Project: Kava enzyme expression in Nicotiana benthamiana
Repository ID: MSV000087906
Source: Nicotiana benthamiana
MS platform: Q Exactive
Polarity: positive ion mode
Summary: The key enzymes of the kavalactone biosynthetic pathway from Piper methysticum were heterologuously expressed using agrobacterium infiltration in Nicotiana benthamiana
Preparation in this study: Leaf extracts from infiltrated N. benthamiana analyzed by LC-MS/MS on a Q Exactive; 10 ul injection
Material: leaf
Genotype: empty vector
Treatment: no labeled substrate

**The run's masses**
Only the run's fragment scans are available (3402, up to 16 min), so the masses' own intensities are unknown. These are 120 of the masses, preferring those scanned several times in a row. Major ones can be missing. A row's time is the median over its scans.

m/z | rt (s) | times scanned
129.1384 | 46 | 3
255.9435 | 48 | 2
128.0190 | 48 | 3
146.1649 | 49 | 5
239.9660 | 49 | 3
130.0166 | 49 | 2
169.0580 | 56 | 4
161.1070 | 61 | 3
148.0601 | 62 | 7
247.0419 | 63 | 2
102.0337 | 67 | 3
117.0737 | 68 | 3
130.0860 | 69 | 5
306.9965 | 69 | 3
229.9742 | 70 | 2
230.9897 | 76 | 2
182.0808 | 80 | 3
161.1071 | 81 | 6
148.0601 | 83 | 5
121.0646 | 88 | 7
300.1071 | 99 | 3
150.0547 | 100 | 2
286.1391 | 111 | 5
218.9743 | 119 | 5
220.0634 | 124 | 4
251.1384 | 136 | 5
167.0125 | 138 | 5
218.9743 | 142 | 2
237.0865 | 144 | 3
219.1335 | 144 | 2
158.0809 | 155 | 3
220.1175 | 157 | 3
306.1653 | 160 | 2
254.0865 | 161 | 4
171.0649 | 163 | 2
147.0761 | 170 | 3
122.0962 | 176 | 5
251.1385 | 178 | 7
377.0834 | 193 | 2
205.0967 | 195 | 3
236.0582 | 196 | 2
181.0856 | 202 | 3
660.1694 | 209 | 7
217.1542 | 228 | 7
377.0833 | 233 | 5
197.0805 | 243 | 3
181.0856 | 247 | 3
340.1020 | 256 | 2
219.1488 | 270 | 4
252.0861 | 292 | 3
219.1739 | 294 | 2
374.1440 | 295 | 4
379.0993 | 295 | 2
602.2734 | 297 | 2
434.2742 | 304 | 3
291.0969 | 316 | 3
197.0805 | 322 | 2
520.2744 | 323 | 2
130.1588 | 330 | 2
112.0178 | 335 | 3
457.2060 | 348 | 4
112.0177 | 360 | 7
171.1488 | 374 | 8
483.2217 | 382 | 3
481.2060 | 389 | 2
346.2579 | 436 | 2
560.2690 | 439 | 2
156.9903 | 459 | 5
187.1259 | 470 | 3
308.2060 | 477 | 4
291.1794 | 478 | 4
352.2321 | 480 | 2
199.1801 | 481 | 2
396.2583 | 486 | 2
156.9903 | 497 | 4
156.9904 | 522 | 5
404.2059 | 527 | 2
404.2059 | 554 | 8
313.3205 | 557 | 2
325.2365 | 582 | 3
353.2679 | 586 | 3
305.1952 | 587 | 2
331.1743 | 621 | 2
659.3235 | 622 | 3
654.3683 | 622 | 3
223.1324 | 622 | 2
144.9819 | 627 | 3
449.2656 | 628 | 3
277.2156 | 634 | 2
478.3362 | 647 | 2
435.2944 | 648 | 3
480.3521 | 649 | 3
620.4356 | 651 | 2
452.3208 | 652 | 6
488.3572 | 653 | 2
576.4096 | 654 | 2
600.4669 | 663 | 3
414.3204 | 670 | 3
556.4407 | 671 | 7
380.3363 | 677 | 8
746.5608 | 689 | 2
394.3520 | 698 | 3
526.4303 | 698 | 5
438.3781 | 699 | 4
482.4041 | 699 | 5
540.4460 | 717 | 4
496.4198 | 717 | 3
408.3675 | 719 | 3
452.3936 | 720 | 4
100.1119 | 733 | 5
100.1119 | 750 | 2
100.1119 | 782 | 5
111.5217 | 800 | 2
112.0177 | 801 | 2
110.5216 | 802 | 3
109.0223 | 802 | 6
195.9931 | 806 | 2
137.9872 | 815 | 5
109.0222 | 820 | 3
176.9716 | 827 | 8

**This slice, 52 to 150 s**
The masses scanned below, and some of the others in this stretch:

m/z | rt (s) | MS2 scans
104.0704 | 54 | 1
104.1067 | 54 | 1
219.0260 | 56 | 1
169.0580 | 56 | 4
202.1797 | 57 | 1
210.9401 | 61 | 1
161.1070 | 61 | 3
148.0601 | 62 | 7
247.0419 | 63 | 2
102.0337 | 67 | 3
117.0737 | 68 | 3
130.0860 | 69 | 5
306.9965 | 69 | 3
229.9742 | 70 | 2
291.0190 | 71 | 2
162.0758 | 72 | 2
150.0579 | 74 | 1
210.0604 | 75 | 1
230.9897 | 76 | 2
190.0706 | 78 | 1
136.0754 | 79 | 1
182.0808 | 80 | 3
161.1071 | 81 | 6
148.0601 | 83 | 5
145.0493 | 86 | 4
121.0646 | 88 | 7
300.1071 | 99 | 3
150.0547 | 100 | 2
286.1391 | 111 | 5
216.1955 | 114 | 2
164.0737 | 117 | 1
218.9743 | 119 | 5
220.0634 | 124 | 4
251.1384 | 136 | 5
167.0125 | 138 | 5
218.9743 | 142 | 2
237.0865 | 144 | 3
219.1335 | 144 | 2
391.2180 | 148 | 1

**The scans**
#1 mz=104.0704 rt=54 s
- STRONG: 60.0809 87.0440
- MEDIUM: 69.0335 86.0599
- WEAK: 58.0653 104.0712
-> The ion is C4H10NO2+. Confidence 1.00.
Fragment ions:
  58.0653 C3H8N+
  60.0809 C3H10N+
  69.0335 C4H5O+
  86.0599 C4H8NO+
  87.0440 C4H7O2+
  104.0712 precursor

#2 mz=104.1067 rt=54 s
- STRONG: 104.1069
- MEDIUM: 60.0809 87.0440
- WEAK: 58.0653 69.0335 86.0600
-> C5H14NO, seen as [M]+; assigned to Choline, C[N+](C)(C)CCO. Confidence 0.95. Class: Organonitrogen compounds.
Structure candidates for C5H14NO [M]+, most likely first:
  Choline, C[N+](C)(C)CCO: 95%
  other: 5%
Fragment ions:
  58.0653 C3H8N+ dimethyliminium
  60.0809 C3H10N+ protonated trimethylamine
  104.1069 precursor

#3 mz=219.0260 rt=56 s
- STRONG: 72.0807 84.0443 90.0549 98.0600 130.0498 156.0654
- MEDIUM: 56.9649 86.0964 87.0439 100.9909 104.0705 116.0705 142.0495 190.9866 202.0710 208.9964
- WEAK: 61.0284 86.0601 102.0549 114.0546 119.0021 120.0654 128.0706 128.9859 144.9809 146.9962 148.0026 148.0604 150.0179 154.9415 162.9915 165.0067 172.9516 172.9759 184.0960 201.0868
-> Fragments with one fitting formula: 142.0495 C6H8NO3+, 130.0498 C5H8NO3+, 90.0549 C3H8NO2+, 84.0443 C4H6NO+. Possible markers: 84.0443 (glutamate or glutamine fragment). No confident formula. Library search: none.

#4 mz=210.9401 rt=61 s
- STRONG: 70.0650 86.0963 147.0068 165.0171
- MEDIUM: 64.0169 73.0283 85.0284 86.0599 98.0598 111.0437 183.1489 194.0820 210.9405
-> No confident formula. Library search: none.

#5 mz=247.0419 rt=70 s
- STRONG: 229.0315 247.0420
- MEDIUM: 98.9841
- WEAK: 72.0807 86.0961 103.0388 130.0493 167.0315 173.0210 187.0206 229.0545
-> Likely formula C7H12O8 ([M+Na]+, ion C7H12NaO8+). Confidence 0.98.
Structure candidates for C7H12O8 [M+Na]+, most likely first:
  2,3,4,5,6-pentahydroxy-7-oxoheptanoic acid, O=CC(O)C(O)C(O)C(O)C(O)C(=O)O: 8%
  2,3-dihydroxy-3-(3,4,5-trihydroxyoxolan-2-yl)propanoic acid, O=C(O)C(O)C(O)C1OC(O)C(O)C1O: 7%
  2,3,4,5-tetrahydroxyheptanedioic acid, O=C(O)CC(O)C(O)C(O)C(O)C(=O)O: 4%
  other: 81%
Fragment ions:
  167.0315 C6H8NaO4+
  187.0206 C5H8NaO6+
  229.0315 C7H10NaO7+
  247.0420 precursor

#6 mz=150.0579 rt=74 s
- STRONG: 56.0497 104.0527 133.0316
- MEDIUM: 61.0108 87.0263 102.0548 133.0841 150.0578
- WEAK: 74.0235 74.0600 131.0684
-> Neutral formula C5H11NO2S ([M+H]+); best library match Methionine, SMILES CSCCC(N)C(=O)O.
Fragment ions:
  56.0497 C3H6N+
  61.0108 C2H5S+
  74.0235 C2H4NO2+
  74.0600 C3H8NO+
  87.0263 C4H7S+
  102.0548 C4H8NO2+
  104.0527 C4H10NS+
  133.0316 C5H9O2S+
  150.0578 precursor

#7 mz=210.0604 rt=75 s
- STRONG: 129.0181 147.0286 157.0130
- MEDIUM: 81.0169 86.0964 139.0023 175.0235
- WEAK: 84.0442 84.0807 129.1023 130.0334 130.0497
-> C6H8O7, seen as [M+NH4]+; assigned to Citric acid, O=C(O)CC(O)(CC(=O)O)C(=O)O. Confidence 0.91.
Structure candidates for C6H8O7 [M+NH4]+, most likely first:
  Citric acid, O=C(O)CC(O)(CC(=O)O)C(=O)O: 91%
  other: 9%
Fragment ions:
  129.0181 C5H5O4+
  147.0286 C5H7O5+
  157.0130 C6H5O5+
  175.0235 C6H7O6+

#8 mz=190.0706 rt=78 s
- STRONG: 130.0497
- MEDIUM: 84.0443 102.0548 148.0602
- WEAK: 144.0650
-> [M+H]+ of N-acetyl-dl-glutamic acid (C7H11NO5); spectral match. CC(O)=NC(CCC(=O)O)C(=O)O.
Fragment ions:
  84.0443 C4H6NO+
  102.0548 C4H8NO2+
  130.0497 C5H8NO3+ from *CC(N=C(C)O)C(=O)O
  144.0650 C6H10NO3+
  148.0602 C5H10NO4+

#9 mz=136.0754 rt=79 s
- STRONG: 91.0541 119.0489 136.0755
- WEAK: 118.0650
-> The ion is C8H10NO+. Possibly formed in the source. Confidence 1.00.
Fragment ions:
  91.0541 C7H7+
  118.0650 C8H8N+
  119.0489 C8H7O+
  136.0755 precursor

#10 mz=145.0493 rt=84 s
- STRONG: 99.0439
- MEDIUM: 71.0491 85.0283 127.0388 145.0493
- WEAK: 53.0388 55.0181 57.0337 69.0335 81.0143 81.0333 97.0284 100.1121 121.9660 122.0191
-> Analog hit: Monomethyl glutaric acid | COC(=O)CCCC(=O)O | [M+H-H2O]+ | delta +15.9949 | +O. That gives C6H9O4+. Reads as an extra oxygen (hydroxylated or oxidized form). The scaffold is a hypothesis.
Fragment ions:
  53.0388 C4H5+
  55.0181 C3H3O+
  57.0337 C3H5O+
  69.0335 C4H5O+
  71.0491 C4H7O+
  81.0333 C5H5O+
  85.0283 C4H5O2+
  97.0284 C5H5O2+
  99.0439 C5H7O2+
  127.0388 C6H7O3+
  145.0493 precursor

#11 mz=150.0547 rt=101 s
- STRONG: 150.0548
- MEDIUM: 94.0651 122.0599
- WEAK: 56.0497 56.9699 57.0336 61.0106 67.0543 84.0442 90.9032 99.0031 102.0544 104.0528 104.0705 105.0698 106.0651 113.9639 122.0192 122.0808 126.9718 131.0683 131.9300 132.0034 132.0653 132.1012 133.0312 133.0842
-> The ion is C8H8NO2+.

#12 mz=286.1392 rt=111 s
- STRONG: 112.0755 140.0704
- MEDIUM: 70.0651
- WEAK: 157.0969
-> Likely formula C12H19N3O5 ([M+H]+, ion C12H20N3O5+). Confidence 1.00.
Structure candidates for C12H19N3O5 [M+H]+, most likely first:
  CC(=O)N1CCCC1C(=O)NC(CCC(N)=O)C(=O)O (in silico): 15%
  other: 85%
Fragment ions:
  70.0651 C4H8N+
  112.0755 C6H10NO+
  140.0704 C7H10NO2+
  157.0969 C7H13N2O2+

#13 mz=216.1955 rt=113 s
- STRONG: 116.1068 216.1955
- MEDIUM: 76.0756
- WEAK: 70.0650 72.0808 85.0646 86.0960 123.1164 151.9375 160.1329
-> The ion is C12H26NO2+. Confidence 1.00.
Fragment ions:
  72.0808 C4H10N+
  76.0756 C3H10NO+
  85.0646 C5H9O+
  116.1068 C6H14NO+
  123.1164 C9H15+
  216.1955 precursor

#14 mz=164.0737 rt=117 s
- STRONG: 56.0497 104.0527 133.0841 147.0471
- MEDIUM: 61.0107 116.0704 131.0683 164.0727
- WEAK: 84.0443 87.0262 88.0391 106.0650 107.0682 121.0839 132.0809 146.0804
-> Level 2: Methionine methyl ester | C6H13NO2S | [M+H]+ | COC(=O)C(N)CCSC.
Fragment ions:
  56.0497 C3H6N+
  61.0107 C2H5S+
  84.0443 C4H6NO+
  87.0262 C4H7S+
  88.0391 C3H6NO2+
  104.0527 C4H10NS+
  116.0704 C5H10NO2+
  147.0471 C6H11O2S+
  164.0727 precursor

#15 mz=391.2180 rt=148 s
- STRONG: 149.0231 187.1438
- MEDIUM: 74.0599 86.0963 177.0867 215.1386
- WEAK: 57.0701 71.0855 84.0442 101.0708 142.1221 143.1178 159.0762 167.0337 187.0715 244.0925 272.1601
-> Likely formula C16H30N4O7 ([M+H]+, ion C16H31N4O7+). Confidence 1.00.
Fragment ions:
  57.0701 C4H9+
  71.0855 C5H11+
  74.0599 C3H8NO+
  86.0963 C5H12N+
  101.0708 C4H9N2O+
  143.1178 C7H15N2O+
  149.0231 C8H5O3+
  159.0762 C6H11N2O3+
  167.0337 C8H7O4+
  177.0867 C6H13N2O4+
  187.1438 C9H19N2O2+
  215.1386 C10H19N2O3+
  272.1601 C12H22N3O4+

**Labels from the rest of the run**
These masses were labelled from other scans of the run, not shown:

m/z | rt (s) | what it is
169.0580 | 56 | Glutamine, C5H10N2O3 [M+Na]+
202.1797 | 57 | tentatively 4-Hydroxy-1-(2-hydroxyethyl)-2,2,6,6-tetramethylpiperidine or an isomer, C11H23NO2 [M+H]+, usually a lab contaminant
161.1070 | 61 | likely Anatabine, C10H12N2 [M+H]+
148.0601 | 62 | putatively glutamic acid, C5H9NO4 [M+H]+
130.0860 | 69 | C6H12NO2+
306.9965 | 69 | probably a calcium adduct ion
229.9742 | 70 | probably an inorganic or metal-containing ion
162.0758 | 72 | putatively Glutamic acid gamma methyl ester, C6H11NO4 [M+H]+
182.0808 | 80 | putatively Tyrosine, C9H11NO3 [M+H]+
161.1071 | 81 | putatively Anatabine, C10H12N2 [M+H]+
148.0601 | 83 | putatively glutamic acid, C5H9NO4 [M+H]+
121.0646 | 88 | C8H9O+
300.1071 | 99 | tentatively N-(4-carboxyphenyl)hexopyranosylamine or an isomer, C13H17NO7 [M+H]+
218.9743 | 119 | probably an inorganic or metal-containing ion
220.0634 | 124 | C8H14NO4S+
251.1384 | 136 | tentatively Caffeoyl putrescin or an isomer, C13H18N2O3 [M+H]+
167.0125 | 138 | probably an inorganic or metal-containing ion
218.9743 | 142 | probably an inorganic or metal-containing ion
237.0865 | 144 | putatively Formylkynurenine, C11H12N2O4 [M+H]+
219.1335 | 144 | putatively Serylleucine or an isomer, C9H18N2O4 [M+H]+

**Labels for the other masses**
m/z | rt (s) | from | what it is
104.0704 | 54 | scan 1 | C4H10NO2+
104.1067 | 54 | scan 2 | Choline, C5H14NO [M]+
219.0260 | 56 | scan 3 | unlabelled
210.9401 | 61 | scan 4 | unlabelled
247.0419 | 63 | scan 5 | probably C7H12O8 [M+Na]+
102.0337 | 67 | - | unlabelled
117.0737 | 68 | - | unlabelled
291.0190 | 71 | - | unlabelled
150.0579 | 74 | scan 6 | putatively Methionine, C5H11NO2S [M+H]+
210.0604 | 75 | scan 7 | Citric acid, C6H8O7 [M+NH4]+
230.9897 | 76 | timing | probably [M+K]+ of the molecule that gives 210.0604 (Citric acid)
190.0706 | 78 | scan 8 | putatively N-acetyl-dl-glutamic acid, C7H11NO5 [M+H]+
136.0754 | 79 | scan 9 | C8H10NO+
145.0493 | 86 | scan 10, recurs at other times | C6H9O4+ (perhaps background, or a peak's tail)
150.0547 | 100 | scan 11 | probably C8H8NO2+
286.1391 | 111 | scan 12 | probably C12H19N3O5 [M+H]+
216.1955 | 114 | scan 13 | C12H26NO2+
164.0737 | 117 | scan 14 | putatively Methionine methyl ester, C6H13NO2S [M+H]+
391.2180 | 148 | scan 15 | probably C16H30N4O7 [M+H]+

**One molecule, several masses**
- At 75 s, 2 masses probably come from one molecule, Citric acid (C6H8O7): 210.0604 [M+NH4]+ and 230.9897 [M+K]+.